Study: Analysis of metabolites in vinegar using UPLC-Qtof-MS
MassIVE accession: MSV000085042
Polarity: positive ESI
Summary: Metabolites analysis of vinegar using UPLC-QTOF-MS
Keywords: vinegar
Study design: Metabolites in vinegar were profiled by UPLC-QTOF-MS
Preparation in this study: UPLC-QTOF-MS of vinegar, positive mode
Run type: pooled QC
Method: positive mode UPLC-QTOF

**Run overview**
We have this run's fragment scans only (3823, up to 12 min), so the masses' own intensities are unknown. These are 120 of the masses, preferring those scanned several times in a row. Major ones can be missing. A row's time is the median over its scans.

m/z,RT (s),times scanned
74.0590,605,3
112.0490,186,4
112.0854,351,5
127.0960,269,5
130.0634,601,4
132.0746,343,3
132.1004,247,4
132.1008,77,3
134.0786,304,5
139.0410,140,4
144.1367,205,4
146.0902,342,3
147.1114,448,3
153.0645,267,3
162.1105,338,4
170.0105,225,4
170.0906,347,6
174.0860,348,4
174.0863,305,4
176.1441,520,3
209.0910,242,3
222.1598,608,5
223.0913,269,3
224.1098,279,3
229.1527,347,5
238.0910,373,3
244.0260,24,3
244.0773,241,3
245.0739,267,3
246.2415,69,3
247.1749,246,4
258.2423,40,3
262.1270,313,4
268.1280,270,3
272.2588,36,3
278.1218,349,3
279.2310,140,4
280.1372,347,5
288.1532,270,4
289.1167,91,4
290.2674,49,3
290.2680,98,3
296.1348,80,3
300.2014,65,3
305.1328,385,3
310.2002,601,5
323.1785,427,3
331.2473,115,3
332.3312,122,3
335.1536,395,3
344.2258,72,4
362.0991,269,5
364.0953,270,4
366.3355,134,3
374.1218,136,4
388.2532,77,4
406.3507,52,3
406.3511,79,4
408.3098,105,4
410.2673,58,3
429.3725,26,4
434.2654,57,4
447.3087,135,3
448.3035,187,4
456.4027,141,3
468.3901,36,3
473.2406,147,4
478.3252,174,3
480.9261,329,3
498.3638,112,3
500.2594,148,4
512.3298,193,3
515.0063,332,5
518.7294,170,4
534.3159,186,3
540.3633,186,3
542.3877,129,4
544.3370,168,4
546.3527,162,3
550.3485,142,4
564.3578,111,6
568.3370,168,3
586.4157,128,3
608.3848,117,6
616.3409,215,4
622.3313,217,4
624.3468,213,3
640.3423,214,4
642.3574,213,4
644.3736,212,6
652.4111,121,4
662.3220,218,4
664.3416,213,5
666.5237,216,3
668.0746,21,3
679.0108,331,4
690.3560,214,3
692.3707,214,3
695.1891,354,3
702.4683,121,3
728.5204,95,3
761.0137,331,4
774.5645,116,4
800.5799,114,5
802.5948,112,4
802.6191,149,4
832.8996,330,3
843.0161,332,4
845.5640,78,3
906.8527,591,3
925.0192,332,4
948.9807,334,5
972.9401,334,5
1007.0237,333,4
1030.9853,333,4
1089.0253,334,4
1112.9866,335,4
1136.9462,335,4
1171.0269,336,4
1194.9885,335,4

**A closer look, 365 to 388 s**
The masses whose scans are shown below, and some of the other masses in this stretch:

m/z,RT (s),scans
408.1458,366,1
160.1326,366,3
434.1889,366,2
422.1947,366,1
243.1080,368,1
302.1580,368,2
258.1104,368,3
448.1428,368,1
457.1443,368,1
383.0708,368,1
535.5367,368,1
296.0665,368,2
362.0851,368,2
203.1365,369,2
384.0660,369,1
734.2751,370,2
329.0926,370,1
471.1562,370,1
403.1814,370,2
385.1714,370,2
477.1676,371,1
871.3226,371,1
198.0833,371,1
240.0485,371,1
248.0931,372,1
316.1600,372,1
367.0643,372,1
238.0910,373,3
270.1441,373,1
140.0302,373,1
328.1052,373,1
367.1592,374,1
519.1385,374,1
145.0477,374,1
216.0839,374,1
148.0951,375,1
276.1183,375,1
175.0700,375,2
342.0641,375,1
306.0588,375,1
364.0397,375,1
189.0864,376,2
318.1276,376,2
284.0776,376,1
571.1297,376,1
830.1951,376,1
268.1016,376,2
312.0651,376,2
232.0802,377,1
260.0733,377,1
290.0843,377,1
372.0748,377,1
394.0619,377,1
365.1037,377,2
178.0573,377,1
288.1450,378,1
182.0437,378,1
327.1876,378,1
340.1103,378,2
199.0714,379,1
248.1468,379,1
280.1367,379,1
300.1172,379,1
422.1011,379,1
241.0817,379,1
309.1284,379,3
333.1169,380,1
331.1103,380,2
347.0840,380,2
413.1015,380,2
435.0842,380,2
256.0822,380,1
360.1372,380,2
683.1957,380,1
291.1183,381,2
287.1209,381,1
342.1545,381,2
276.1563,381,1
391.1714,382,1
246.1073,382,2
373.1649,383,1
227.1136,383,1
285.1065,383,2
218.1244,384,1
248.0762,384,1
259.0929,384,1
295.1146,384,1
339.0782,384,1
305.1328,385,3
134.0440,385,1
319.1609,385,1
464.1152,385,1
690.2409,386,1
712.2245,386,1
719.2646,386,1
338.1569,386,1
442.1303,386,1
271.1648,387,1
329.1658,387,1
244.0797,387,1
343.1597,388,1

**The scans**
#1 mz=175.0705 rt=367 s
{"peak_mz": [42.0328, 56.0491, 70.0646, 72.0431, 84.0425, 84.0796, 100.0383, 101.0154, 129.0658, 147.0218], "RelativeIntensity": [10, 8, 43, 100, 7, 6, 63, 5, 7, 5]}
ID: Ion C6H11N2O4+, likely [M+H]+ of C6H10N2O4; structure open. Confidence 0.86. Likely class: Carboxylic acids and derivatives.
Peak formulas, by exact mass:
  129.0658 C5H9N2O2+ (loss of CH2O2)
  100.0383 C4H6NO2+ (loss of C2H5NO2)
  84.0796 C5H10N+ (loss of CHNO4)
  84.0425 C4H6NO+ (loss of C2H5NO3)
  72.0431 C3H6NO+
  70.0646 C4H8N+
  56.0491 C3H6N+
  42.0328 C2H4N+

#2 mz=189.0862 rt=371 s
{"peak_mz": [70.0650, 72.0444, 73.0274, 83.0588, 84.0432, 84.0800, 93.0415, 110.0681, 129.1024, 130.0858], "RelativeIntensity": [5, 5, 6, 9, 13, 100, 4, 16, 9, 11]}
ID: Ion C7H13N2O4+, likely [M+H]+ of C7H12N2O4; structure open. Confidence 0.79. Likely class: Carboxylic acids and derivatives.
Peak formulas, by exact mass:
  130.0858 C6H12NO2+ (loss of CHNO2)
  84.0800 C5H10N+
  84.0432 C4H6NO+
  83.0588 C4H7N2+
  73.0274 C3H5O2+
  72.0444 C3H6NO+
  70.0650 C4H8N+

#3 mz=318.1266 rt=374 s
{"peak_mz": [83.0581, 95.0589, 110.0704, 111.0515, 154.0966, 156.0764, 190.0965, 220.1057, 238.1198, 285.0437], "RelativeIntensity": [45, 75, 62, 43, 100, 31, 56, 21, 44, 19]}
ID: Ion C12H20N3O7+, likely [M+H]+ of C12H19N3O7; structure open. Confidence 0.95.
Peak formulas, by exact mass:
  238.1198 C11H16N3O3+ (loss of CH4O4)
  220.1057 C11H14N3O2+
  190.0965 C10H12N3O+
  156.0764 C6H10N3O2+
  154.0966 C7H12N3O+
  110.0704 C5H8N3+
  95.0589 C5H7N2+
  83.0581 C4H7N2+
Ranked candidates for C12H19N3O7 [M+H]+:
  O=CC(NC(Cc1cnc[nH]1)C(=O)O)C(O)C(O)C(O)CO (in silico), p=14%
  O=C(O)C(Cc1cnc[nH]1)NC1OC(CO)C(O)C(O)C1O, p=4%
  other, p=82%

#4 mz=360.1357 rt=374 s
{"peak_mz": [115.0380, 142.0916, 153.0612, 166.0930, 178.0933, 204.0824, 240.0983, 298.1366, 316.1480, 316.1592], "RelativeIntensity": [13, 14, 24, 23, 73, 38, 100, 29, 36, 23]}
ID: Mass differences fit CO2 to 316.1480. No confident formula. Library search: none.

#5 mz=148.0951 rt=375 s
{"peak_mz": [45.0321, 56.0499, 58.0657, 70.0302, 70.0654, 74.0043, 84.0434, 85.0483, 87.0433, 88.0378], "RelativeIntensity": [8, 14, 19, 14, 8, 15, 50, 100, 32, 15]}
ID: Composition C6H14NO3+; not identified further. Confidence 0.99.
Peak formulas, by exact mass:
  88.0378 C3H6NO2+ (loss of C3H8O)
  87.0433 C4H7O2+ (loss of C2H7NO)
  84.0434 C4H6NO+
  70.0654 C4H8N+ (loss of C2H6O3)
  70.0302 C3H4NO+
  58.0657 C3H8N+ (loss of C3H6O3)
  56.0499 C3H6N+ (loss of C3H8O3)
  45.0321 C2H5O+

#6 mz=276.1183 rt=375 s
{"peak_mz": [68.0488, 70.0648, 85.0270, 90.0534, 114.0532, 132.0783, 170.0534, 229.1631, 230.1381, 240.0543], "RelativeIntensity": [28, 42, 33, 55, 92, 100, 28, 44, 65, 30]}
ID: Small ions: 90.0534 C3H8NO2+, 70.0648 C4H8N+. Often a marker: 70.0648 (proline immonium); isomers are possible. No confident formula. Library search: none.

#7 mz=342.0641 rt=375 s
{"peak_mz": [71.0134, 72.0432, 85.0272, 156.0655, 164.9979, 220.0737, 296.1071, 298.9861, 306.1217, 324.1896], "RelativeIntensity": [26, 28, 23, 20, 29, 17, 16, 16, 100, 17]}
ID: Small ions: 72.0432 C3H6NO+, 71.0134 C3H3O2+. No confident formula. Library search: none.

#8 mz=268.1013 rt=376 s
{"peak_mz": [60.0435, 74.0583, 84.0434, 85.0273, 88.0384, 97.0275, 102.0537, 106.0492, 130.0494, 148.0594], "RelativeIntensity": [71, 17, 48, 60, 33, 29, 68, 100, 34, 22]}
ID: Tentatively O=C(O)C(CO)NC1OC(CO)C(O)C(O)C1O (C9H17NO8, [M+H]+). Confidence 0.59.
Peak formulas, by exact mass:
  148.0594 C5H10NO4+
  130.0494 C5H8NO3+
  106.0492 C3H8NO3+
  102.0537 C4H8NO2+
  97.0275 C5H5O2+
  88.0384 C3H6NO2+
  85.0273 C4H5O2+
  84.0434 C4H6NO+
  74.0583 C3H8NO+
  60.0435 C2H6NO+
Ranked candidates for C9H17NO8 [M+H]+:
  O=C(O)C(CO)NC1OC(CO)C(O)C(O)C1O, p=59%
  O-(alpha-mannosyl)-serine, NC(COC1OC(CO)C(O)C(O)C1O)C(=O)O, p=6%
  N-(1-Deoxy-1-fructosyl)serine, O=C(O)C(CO)NCC1(O)OC(CO)C(O)C1O, p=3%
  other, p=32%

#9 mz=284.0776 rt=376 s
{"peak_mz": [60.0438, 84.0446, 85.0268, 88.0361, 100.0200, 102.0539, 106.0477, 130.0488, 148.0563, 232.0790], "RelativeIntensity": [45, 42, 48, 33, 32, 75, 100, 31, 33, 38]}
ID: Small ions: 106.0477 C3H8NO3+, 102.0539 C4H8NO2+, 84.0446 C4H6NO+, 60.0438 C2H6NO+. Often a marker: 84.0446 (glutamate or glutamine fragment); isomers are possible. No confident formula. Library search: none.

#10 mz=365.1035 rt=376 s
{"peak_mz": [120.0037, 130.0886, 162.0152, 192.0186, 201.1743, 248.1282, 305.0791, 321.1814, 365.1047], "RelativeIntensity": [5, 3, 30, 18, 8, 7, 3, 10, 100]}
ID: Ion C12H22NaO11+, likely [M+Na]+ of C12H22O11; structure open. A better scan would help confirm this. Confidence 0.81.
Peak formulas, by exact mass:
  365.1047 C12H22NaO11+ precursor
  305.0791 C10H18NaO9+ (loss of C2H4O2)

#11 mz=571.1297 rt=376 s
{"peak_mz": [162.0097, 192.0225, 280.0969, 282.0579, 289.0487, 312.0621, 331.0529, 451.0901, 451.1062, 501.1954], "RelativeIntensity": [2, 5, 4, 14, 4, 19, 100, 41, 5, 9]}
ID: Candidate ion formulas, none certain: C28H24N2NaO10+ 0.17. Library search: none.

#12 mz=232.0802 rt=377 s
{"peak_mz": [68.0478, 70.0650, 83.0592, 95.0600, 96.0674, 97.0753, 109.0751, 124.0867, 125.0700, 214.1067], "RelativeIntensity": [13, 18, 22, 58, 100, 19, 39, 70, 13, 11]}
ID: Small ions: 70.0650 C4H8N+. Often a marker: 70.0650 (proline immonium); isomers are possible. No confident formula. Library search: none.

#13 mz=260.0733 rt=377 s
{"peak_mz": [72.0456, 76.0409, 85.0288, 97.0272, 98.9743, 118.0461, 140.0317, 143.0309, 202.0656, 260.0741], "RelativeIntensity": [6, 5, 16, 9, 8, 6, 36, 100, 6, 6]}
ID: Ion C8H15NNaO7+, likely [M+Na]+ of C8H15NO7; structure open. This ion alone may not settle the call. Confidence 0.93.
Peak formulas, by exact mass:
  260.0741 C8H15NNaO7+ precursor
  202.0656 C6H13NNaO5+ (loss of C2H2O2)
  143.0309 C4H8NaO4+
  85.0288 C4H5O2+
  72.0456 C3H6NO+

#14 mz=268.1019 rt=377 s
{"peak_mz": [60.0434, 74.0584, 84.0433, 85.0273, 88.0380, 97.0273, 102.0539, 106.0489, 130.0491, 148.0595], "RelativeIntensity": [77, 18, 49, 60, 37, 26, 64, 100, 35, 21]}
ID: Tentatively O=C(O)C(CO)NC1OC(CO)C(O)C(O)C1O (C9H17NO8, [M+H]+). Confidence 0.59.
Peak formulas, by exact mass:
  148.0595 C5H10NO4+
  130.0491 C5H8NO3+
  106.0489 C3H8NO3+
  102.0539 C4H8NO2+
  97.0273 C5H5O2+
  88.0380 C3H6NO2+
  85.0273 C4H5O2+
  84.0433 C4H6NO+
  74.0584 C3H8NO+
  60.0434 C2H6NO+
Ranked candidates for C9H17NO8 [M+H]+:
  O=C(O)C(CO)NC1OC(CO)C(O)C(O)C1O, p=59%
  O-(alpha-mannosyl)-serine, NC(COC1OC(CO)C(O)C(O)C1O)C(=O)O, p=6%
  N-(1-Deoxy-1-fructosyl)serine, O=C(O)C(CO)NCC1(O)OC(CO)C(O)C1O, p=3%
  other, p=32%

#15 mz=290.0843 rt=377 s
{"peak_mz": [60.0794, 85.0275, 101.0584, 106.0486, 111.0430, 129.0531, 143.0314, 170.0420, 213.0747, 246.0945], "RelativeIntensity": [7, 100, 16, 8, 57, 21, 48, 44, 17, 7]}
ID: Comes out with scan 8, and together they fit one molecule, C9H17NO8, as [M+H]+ there and [M+Na]+ here. Tentatively O=C(O)C(CO)NC1OC(CO)C(O)C(O)C1O (C9H17NO8, [M+Na]+). This ion alone may not settle the call. Confidence 0.52.
Peak formulas, by exact mass:
  246.0945 C8H17NNaO6+ (loss of CO2)
  111.0430 C6H7O2+
  106.0486 C3H8NO3+
  101.0584 C5H9O2+
  85.0275 C4H5O2+
  60.0794 C3H10N+

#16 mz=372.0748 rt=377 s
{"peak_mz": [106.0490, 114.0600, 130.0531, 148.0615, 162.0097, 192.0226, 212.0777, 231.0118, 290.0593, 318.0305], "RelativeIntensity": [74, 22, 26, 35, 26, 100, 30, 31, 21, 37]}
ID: Small ions: 106.0490 C3H8NO3+. No confident formula. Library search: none.

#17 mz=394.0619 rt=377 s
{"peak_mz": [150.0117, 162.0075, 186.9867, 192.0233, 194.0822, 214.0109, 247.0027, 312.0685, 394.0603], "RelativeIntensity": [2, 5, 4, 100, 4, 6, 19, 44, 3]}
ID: Candidate ion formulas, none certain: C12H17N3O10P+ 0.19. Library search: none.

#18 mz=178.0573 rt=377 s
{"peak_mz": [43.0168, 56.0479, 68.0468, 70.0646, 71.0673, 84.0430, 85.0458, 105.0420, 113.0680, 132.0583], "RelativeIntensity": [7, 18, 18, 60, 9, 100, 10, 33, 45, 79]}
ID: Small ions: 70.0646 C4H8N+, 56.0479 C3H6N+, 43.0168 C2H3O+. Often a marker: 70.0646 (proline immonium); isomers are possible. No confident formula. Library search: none.

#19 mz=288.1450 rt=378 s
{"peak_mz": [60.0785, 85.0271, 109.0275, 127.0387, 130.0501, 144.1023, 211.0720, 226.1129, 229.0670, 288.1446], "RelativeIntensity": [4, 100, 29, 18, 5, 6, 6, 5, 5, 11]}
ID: Composition C13H22NO6+; not identified further. Confidence 1.00. Likely class: Fatty Acyls.
Peak formulas, by exact mass:
  288.1446 C13H22NO6+ precursor
  229.0670 C10H13O6+ (loss of C3H9N)
  144.1023 C7H14NO2+
  130.0501 C5H8NO3+
  127.0387 C6H7O3+
  109.0275 C6H5O2+
  85.0271 C4H5O2+

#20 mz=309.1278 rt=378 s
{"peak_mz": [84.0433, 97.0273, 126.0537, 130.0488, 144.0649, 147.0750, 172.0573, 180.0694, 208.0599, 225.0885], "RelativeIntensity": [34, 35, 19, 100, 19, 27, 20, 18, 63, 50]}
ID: Tentatively NC(=O)CCC(NCC(=O)C(O)C(O)C(O)CO)C(=O)O or a related isomer (C11H20N2O8, [M+H]+). Confidence 0.52. Likely class: Carboxylic acids and derivatives.
Peak formulas, by exact mass:
  208.0599 C10H10NO4+
  172.0573 C7H10NO4+
  147.0750 C5H11N2O3+
  144.0649 C6H10NO3+
  130.0488 C5H8NO3+
  126.0537 C6H8NO2+
  97.0273 C5H5O2+
  84.0433 C4H6NO+
Ranked candidates for C11H20N2O8 [M+H]+:
  NC(=O)CCC(NCC(=O)C(O)C(O)C(O)CO)C(=O)O, p=25%
  NC(=O)CCC(NC(C=O)C(O)C(O)C(O)CO)C(=O)O (in silico), p=3%
  other, p=72%

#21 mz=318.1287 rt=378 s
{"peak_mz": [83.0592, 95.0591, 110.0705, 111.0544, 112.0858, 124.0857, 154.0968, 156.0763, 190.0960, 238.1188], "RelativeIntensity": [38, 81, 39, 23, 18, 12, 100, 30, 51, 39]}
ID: Ion C12H20N3O7+, likely [M+H]+ of C12H19N3O7; structure open. Confidence 0.98. Likely class: Carboxylic acids and derivatives.
Peak formulas, by exact mass:
  238.1188 C11H16N3O3+ (loss of CH4O4)
  190.0960 C10H12N3O+
  156.0763 C6H10N3O2+
  154.0968 C7H12N3O+
  124.0857 C6H10N3+
  112.0858 C5H10N3+
  111.0544 C5H7N2O+
  110.0705 C5H8N3+
  95.0591 C5H7N2+
  83.0592 C4H7N2+
Ranked candidates for C12H19N3O7 [M+H]+:
  O=CC(NC(Cc1cnc[nH]1)C(=O)O)C(O)C(O)C(O)CO (in silico), p=14%
  O=C(O)C(Cc1cnc[nH]1)NC1OC(CO)C(O)C(O)C1O, p=4%
  other, p=82%

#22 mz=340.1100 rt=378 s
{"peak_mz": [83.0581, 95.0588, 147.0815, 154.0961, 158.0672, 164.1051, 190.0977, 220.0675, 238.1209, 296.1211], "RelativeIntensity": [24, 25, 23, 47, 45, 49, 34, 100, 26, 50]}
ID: Elutes with scan 3, and the two masses fit one molecule, C12H19N3O7, as [M+H]+ there and [M+Na]+ here. The ion is then C12H19N3NaO7+.
Peak formulas, by exact mass:
  296.1211 C11H19N3NaO5+ (loss of CO2)
  220.0675 C8H11N3NaO3+
  190.0977 C10H12N3O+
  158.0672 C7H9N3Na+
  154.0961 C7H12N3O+
Ranked candidates for C12H19N3O7 [M+Na]+:
  O=CC(NC(Cc1cnc[nH]1)C(=O)O)C(O)C(O)C(O)CO (in silico), p=15%
  O=C(O)C(Cc1cnc[nH]1)NC1OC(CO)C(O)C(O)C1O, p=3%
  other, p=82%

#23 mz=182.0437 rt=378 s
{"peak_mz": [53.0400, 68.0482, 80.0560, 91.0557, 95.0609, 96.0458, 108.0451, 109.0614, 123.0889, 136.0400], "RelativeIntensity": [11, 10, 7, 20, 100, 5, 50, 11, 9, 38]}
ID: Mass differences fit CH2O2 to 136.0400, C2H2O3 to 108.0451. Small ions: 53.0400 C4H5+. No confident formula. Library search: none.

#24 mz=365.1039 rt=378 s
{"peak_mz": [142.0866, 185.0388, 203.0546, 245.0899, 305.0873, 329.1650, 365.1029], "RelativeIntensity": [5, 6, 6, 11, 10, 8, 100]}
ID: Ion C12H22NaO11+, likely [M+Na]+ of C12H22O11; structure open.

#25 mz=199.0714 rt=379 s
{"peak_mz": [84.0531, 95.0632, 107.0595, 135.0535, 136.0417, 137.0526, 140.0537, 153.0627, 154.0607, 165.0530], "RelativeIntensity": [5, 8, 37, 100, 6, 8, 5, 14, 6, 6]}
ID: Candidate ion formulas, none certain: C8H11N2O4+ 0.34. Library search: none.

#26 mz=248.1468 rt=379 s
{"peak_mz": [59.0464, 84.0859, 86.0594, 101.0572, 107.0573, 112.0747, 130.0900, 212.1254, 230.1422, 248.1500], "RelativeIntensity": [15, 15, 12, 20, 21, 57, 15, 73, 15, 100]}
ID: Mass differences fit 2 H2O to 212.1254. Small ions: 86.0594 C4H8NO+. Candidate ion formulas, none certain: C11H22NO5+ 0.48. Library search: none.

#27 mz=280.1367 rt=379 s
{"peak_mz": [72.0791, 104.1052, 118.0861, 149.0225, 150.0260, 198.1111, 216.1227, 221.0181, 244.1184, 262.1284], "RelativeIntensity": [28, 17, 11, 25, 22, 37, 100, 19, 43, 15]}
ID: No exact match. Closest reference: a known compound, CC(C)(C)C(N)C(=O)OCC(=O)C(O)C(O)C(O)CO ([M+H]+ 294.1547), shifted by -14.0157 (-CH2). Ion C11H22NO7+, neutral C11H21NO7. The formula is firmer than the structure.
Peak formulas, by exact mass:
  262.1284 C11H20NO6+ (loss of H2O)
  244.1184 C11H18NO5+ (loss of 2 H2O)
  216.1227 C10H18NO4+ (loss of CH2O2 + H2O)
  198.1111 C10H16NO3+
  118.0861 C5H12NO2+
  72.0791 C4H10N+

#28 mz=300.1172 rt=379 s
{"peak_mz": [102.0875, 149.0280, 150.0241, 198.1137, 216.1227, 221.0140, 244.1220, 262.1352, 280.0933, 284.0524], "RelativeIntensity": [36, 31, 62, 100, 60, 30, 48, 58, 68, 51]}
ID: Composition C12H18N3O6+; not identified further. This ion alone may not settle the call.

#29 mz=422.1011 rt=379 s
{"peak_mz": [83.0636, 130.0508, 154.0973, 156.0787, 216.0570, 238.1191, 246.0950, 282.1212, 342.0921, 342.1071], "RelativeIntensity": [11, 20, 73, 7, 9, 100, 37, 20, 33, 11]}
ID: Candidate ion formulas, none certain: C12H25NO13P+ 0.21; C19H20NO10+ 0.10. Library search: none.

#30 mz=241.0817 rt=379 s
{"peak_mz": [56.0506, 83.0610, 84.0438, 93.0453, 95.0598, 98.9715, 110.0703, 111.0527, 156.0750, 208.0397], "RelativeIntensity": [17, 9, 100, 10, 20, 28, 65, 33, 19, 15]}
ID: Small ions: 83.0610 C4H7N2+, 56.0506 C3H6N+. No confident formula. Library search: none.

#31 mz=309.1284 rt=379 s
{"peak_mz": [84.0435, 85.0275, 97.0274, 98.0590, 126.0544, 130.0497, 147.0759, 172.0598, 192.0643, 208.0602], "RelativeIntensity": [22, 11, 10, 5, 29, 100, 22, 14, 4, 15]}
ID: Ion C11H21N2O8+, likely [M+H]+ of C11H20N2O8; structure open. Confidence 0.98. Likely class: Carboxylic acids and derivatives.
Peak formulas, by exact mass:
  208.0602 C10H10NO4+
  192.0643 C10H10NO3+
  172.0598 C7H10NO4+
  147.0759 C5H11N2O3+
  130.0497 C5H8NO3+
  126.0544 C6H8NO2+
  98.0590 C5H8NO+
  97.0274 C5H5O2+
  85.0275 C4H5O2+
  84.0435 C4H6NO+
Ranked candidates for C11H20N2O8 [M+H]+:
  NC(=O)CCC(NCC1(O)OCC(O)C(O)C1O)C(=O)O, p=12%
  NC(=O)CCC(NCC(=O)C(O)C(O)C(O)CO)C(=O)O, p=10%
  NC(=O)CCC(NC(C=O)C(O)C(O)C(O)CO)C(=O)O (in silico), p=9%
  NC(=O)CCC(NC1OC(CO)C(O)C(O)C1O)C(=O)O, p=5%
  other, p=64%

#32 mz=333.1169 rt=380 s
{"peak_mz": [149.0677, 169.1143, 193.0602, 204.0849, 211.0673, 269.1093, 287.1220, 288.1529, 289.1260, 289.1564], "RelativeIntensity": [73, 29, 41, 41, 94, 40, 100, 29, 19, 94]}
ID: Ion C11H20N2NaO8+, likely [M+Na]+ of C11H20N2O8; structure open. The selected precursor is its M+2 isotope peak. Confidence 0.74.

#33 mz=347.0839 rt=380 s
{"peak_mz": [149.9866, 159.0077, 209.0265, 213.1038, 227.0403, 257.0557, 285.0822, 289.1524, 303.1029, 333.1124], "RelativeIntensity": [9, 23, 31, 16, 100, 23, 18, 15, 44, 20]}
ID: Elutes with scan 20, and the two masses fit one molecule, C11H20N2O8, as [M+H]+ there and [M+K]+ here. The ion is then C11H20KN2O8+.
Peak formulas, by exact mass:
  285.0822 C10H18KN2O5+ (loss of CH2O3)
  227.0403 C7H12KN2O4+
  209.0265 C6H9O8+

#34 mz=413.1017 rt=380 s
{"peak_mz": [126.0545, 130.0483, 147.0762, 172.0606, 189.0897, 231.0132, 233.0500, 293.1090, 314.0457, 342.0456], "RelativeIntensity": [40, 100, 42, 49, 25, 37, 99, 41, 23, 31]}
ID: No confident formula. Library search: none.

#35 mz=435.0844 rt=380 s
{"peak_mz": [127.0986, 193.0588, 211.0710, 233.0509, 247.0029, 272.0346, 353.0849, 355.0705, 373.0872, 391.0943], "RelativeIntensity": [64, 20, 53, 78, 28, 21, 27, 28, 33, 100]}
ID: Mass differences fit CO2 to 391.0943. No confident formula. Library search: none.

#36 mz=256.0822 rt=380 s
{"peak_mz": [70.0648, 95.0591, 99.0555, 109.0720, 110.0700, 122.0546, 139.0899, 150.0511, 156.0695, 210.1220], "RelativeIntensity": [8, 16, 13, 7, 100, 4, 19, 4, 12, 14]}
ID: Small ions: 99.0555 C4H7N2O+, 70.0648 C4H8N+. No confident formula. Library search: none.

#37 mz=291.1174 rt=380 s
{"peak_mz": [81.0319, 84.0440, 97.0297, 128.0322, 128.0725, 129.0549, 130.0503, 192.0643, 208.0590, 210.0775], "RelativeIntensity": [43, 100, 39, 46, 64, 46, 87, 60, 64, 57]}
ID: Composition C11H19N2O7+; not identified further. Confidence 0.92. Likely class: Carboxylic acids and derivatives.
Peak formulas, by exact mass:
  208.0590 C10H10NO4+
  192.0643 C10H10NO3+
  130.0503 C5H8NO3+
  129.0549 C6H9O3+
  128.0322 C5H6NO3+
  97.0297 C5H5O2+
  84.0440 C4H6NO+
  81.0319 C5H5O+
Ranked candidates:
  Chrysopine, NC(=O)CCC1NCC2(OCC(O)C(O)C2O)OC1=O as [M+H]+, p=23%
  NC(=O)CCC(NCC(=O)C(O)C(O)C(O)CO)C(=O)O as [M+H-H2O]+, p=22%
  other, p=55%

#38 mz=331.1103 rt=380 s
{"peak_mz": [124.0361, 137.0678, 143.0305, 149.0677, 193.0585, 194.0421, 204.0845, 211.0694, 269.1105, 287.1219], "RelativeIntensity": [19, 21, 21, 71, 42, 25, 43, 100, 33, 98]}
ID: Appears at about the same time as scan 20, and the two masses fit one molecule, C11H20N2O8, as [M+H]+ there and [M+Na]+ here. So this ion is probably C11H20N2NaO8+.
Peak formulas, by exact mass:
  287.1219 C10H20N2NaO6+ (loss of CO2)
  269.1105 C10H18N2NaO5+ (loss of CH2O3)
  149.0677 C6H10N2NaO+
  137.0678 C5H10N2NaO+
  124.0361 C4H7NNaO2+
Ranked candidates for C11H20N2O8 [M+Na]+:
  NC(=O)CCC(NC(C=O)C(O)C(O)C(O)CO)C(=O)O (in silico), p=18%
  other, p=82%

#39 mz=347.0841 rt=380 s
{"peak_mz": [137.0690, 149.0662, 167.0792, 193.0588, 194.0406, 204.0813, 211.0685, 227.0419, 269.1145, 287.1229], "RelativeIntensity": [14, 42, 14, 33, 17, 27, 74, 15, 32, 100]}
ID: Comes out with scan 20, and the two masses fit one molecule, C11H20N2O8, as [M+H]+ there and [M+K]+ here. That would make the ion C11H20KN2O8+.
Peak formulas, by exact mass:
  227.0419 C7H12KN2O4+
  211.0685 C9H11N2O4+
  193.0588 C9H9N2O3+
  167.0792 C8H11N2O2+
  137.0690 C7H9N2O+

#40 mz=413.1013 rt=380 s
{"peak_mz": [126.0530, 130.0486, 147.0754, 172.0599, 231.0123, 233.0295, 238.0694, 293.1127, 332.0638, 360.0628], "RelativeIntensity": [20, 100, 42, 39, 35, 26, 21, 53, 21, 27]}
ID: No confident formula. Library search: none.

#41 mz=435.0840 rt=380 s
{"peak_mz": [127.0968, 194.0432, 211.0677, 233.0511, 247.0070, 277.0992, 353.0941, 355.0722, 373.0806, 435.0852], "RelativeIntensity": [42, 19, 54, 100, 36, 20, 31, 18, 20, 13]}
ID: Candidate ion formulas, none certain: C15H19N2O13+ 0.11. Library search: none.

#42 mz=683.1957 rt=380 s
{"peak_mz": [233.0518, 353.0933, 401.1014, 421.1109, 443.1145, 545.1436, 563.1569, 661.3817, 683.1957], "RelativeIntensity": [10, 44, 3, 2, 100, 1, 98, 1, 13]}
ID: Candidate ion formulas, none certain: C38H32N2NaO9+ 0.34. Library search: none.

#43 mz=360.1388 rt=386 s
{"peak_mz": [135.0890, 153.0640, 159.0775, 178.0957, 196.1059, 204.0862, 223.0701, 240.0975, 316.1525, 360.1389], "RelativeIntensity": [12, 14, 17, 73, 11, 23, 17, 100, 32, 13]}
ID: Ion C12H23N3NaO8+, likely [M+Na]+ of C12H23N3O8; structure open. Confidence 0.95. Likely class: Carboxylic acids and derivatives.
Peak formulas, by exact mass:
  360.1389 C12H23N3NaO8+ precursor
  240.0975 C10H14N3O4+
  204.0862 C8H14NO5+
  159.0775 C9H12NaO+
Ranked candidates for C12H23N3O8 [M+Na]+:
  NC(=O)NCCCC(NC1OC(CO)C(O)C(O)C1O)C(=O)O, p=14%
  NC(=O)NCCCC(NC(C=O)C(O)C(O)C(O)CO)C(=O)O (in silico), p=13%
  other, p=73%

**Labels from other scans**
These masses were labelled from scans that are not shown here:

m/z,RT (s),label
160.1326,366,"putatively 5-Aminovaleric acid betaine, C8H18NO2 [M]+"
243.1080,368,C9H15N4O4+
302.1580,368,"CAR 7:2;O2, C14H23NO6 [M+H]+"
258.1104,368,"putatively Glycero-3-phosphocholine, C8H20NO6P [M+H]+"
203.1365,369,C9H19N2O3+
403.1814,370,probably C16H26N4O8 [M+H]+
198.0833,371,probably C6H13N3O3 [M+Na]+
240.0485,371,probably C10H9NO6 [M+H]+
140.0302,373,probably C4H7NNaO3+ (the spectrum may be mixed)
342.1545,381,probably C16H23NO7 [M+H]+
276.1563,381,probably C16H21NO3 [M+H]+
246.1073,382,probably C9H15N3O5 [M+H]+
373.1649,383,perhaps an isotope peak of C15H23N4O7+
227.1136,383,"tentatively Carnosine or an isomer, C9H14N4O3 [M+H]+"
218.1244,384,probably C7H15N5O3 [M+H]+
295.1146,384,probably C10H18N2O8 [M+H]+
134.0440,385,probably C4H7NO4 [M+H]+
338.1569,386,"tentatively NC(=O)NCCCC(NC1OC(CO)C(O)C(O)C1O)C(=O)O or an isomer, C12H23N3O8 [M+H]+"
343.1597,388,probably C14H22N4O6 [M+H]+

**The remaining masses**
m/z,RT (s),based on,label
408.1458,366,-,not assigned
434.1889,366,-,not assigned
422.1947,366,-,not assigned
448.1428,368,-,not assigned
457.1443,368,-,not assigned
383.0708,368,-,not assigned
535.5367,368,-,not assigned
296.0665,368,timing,probably [M+K]+ of the molecule that gives 258.1104 (putatively Glycero-3-phosphocholine)
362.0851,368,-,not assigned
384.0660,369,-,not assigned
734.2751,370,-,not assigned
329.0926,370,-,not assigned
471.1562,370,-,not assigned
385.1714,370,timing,probably [M+H-H2O]+ of the molecule that gives 403.1814 (C16H26N4O8)
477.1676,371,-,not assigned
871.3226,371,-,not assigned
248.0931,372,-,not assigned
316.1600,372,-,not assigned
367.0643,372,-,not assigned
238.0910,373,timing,probably [M+H]+ of the molecule that gives 260.0733 (C8H15NO7)
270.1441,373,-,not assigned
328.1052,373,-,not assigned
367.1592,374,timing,probably [M+H-2H2O]+ of the molecule that gives 403.1814 (C16H26N4O8)
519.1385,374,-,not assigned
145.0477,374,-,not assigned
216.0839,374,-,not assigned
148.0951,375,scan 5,C6H14NO3+
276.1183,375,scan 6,not assigned
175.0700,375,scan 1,probably C6H10N2O4 [M+H]+
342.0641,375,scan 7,not assigned
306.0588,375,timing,probably [M+K]+ of the molecule that gives 268.1016 (tentatively O=C(O)C(CO)NC1OC(CO)C(O)C(O)C1O)
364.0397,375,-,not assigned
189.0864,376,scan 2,probably C7H12N2O4 [M+H]+
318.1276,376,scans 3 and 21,probably C12H19N3O7 [M+H]+
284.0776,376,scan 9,not assigned
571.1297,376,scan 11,not assigned
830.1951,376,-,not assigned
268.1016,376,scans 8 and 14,"tentatively O=C(O)C(CO)NC1OC(CO)C(O)C(O)C1O, C9H17NO8 [M+H]+"
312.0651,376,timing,probably [M+2Na-H]+ of the molecule that gives 268.1016 (tentatively O=C(O)C(CO)NC1OC(CO)C(O)C(O)C1O)
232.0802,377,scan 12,not assigned
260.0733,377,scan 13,probably C8H15NO7 [M+Na]+
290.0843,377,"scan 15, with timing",probably [M+Na]+ of the molecule that gives 268.1016 (tentatively O=C(O)C(CO)NC1OC(CO)C(O)C(O)C1O)
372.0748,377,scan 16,not assigned
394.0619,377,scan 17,not assigned
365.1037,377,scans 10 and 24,probably C12H22O11 [M+Na]+
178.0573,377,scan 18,not assigned
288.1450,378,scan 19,C13H22NO6+
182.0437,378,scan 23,not assigned
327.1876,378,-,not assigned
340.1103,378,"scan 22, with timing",probably [M+Na]+ of the molecule that gives 318.1276 (C12H19N3O7)
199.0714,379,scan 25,not assigned
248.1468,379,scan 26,not assigned
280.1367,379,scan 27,probably C11H21NO7 [M+H]+
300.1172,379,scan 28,probably C12H18N3O6+
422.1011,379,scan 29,not assigned
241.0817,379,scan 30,not assigned
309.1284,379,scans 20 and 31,"tentatively NC(=O)CCC(NCC(=O)C(O)C(O)C(O)CO)C(=O)O or an isomer, C11H20N2O8 [M+H]+"
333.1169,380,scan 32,perhaps an isotope peak of C11H20N2NaO8+
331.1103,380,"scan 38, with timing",probably [M+Na]+ of the molecule that gives 309.1284 (tentatively NC(=O)CCC(NCC(=O)C(O)C(O)C(O)CO)C(=O)O or an isomer)
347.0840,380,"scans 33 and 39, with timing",probably [M+K]+ of the molecule that gives 309.1284 (tentatively NC(=O)CCC(NCC(=O)C(O)C(O)C(O)CO)C(=O)O or an isomer)
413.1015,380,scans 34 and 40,not assigned
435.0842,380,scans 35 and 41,not assigned
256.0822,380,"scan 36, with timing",probably [M+K]+ of the molecule that gives 218.1244 (C7H15N5O3)
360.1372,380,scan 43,probably C12H23N3O8 [M+Na]+
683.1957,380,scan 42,not assigned
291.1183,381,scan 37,C11H19N2O7+
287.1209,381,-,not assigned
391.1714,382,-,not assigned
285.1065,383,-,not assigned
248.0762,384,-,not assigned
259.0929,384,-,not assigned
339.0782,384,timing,probably [M+2Na-H]+ of the molecule that gives 295.1146 (C10H18N2O8)
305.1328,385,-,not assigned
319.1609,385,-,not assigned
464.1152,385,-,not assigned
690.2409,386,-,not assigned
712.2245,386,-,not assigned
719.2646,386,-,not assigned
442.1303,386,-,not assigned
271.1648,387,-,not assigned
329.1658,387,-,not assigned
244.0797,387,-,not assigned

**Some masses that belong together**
- At 368 s, 2 masses probably come from one molecule, putatively Glycero-3-phosphocholine (C8H20NO6P): 258.1104 [M+H]+ and 296.0665 [M+K]+.
- At 370 s, 3 masses probably come from one molecule, C16H26N4O8: 403.1814 [M+H]+, 385.1714 [M+H-H2O]+ and 367.1592 [M+H-2H2O]+.
- At 376 s, 2 masses probably come from one molecule, C12H19N3O7: 318.1276 [M+H]+ and 340.1103 [M+Na]+.
- At 376 s, 4 masses probably come from one molecule, tentatively O=C(O)C(CO)NC1OC(CO)C(O)C(O)C1O (C9H17NO8): 268.1016 [M+H]+, 290.0843 [M+Na]+, 306.0588 [M+K]+ and 312.0651 [M+2Na-H]+.
- At 377 s, 2 masses probably come from one molecule, C8H15NO7: 260.0733 [M+Na]+ and 238.0910 [M+H]+.
- At 379 s, 3 masses probably come from one molecule, tentatively NC(=O)CCC(NCC(=O)C(O)C(O)C(O)CO)C(=O)O or an isomer (C11H20N2O8): 309.1284 [M+H]+, 331.1103 [M+Na]+ and 347.0840 [M+K]+.
- At 384 s, 2 masses probably come from one molecule, C7H15N5O3: 218.1244 [M+H]+ and 256.0822 [M+K]+.
- At 384 s, 2 masses probably come from one molecule, C10H18N2O8: 295.1146 [M+H]+ and 339.0782 [M+2Na-H]+.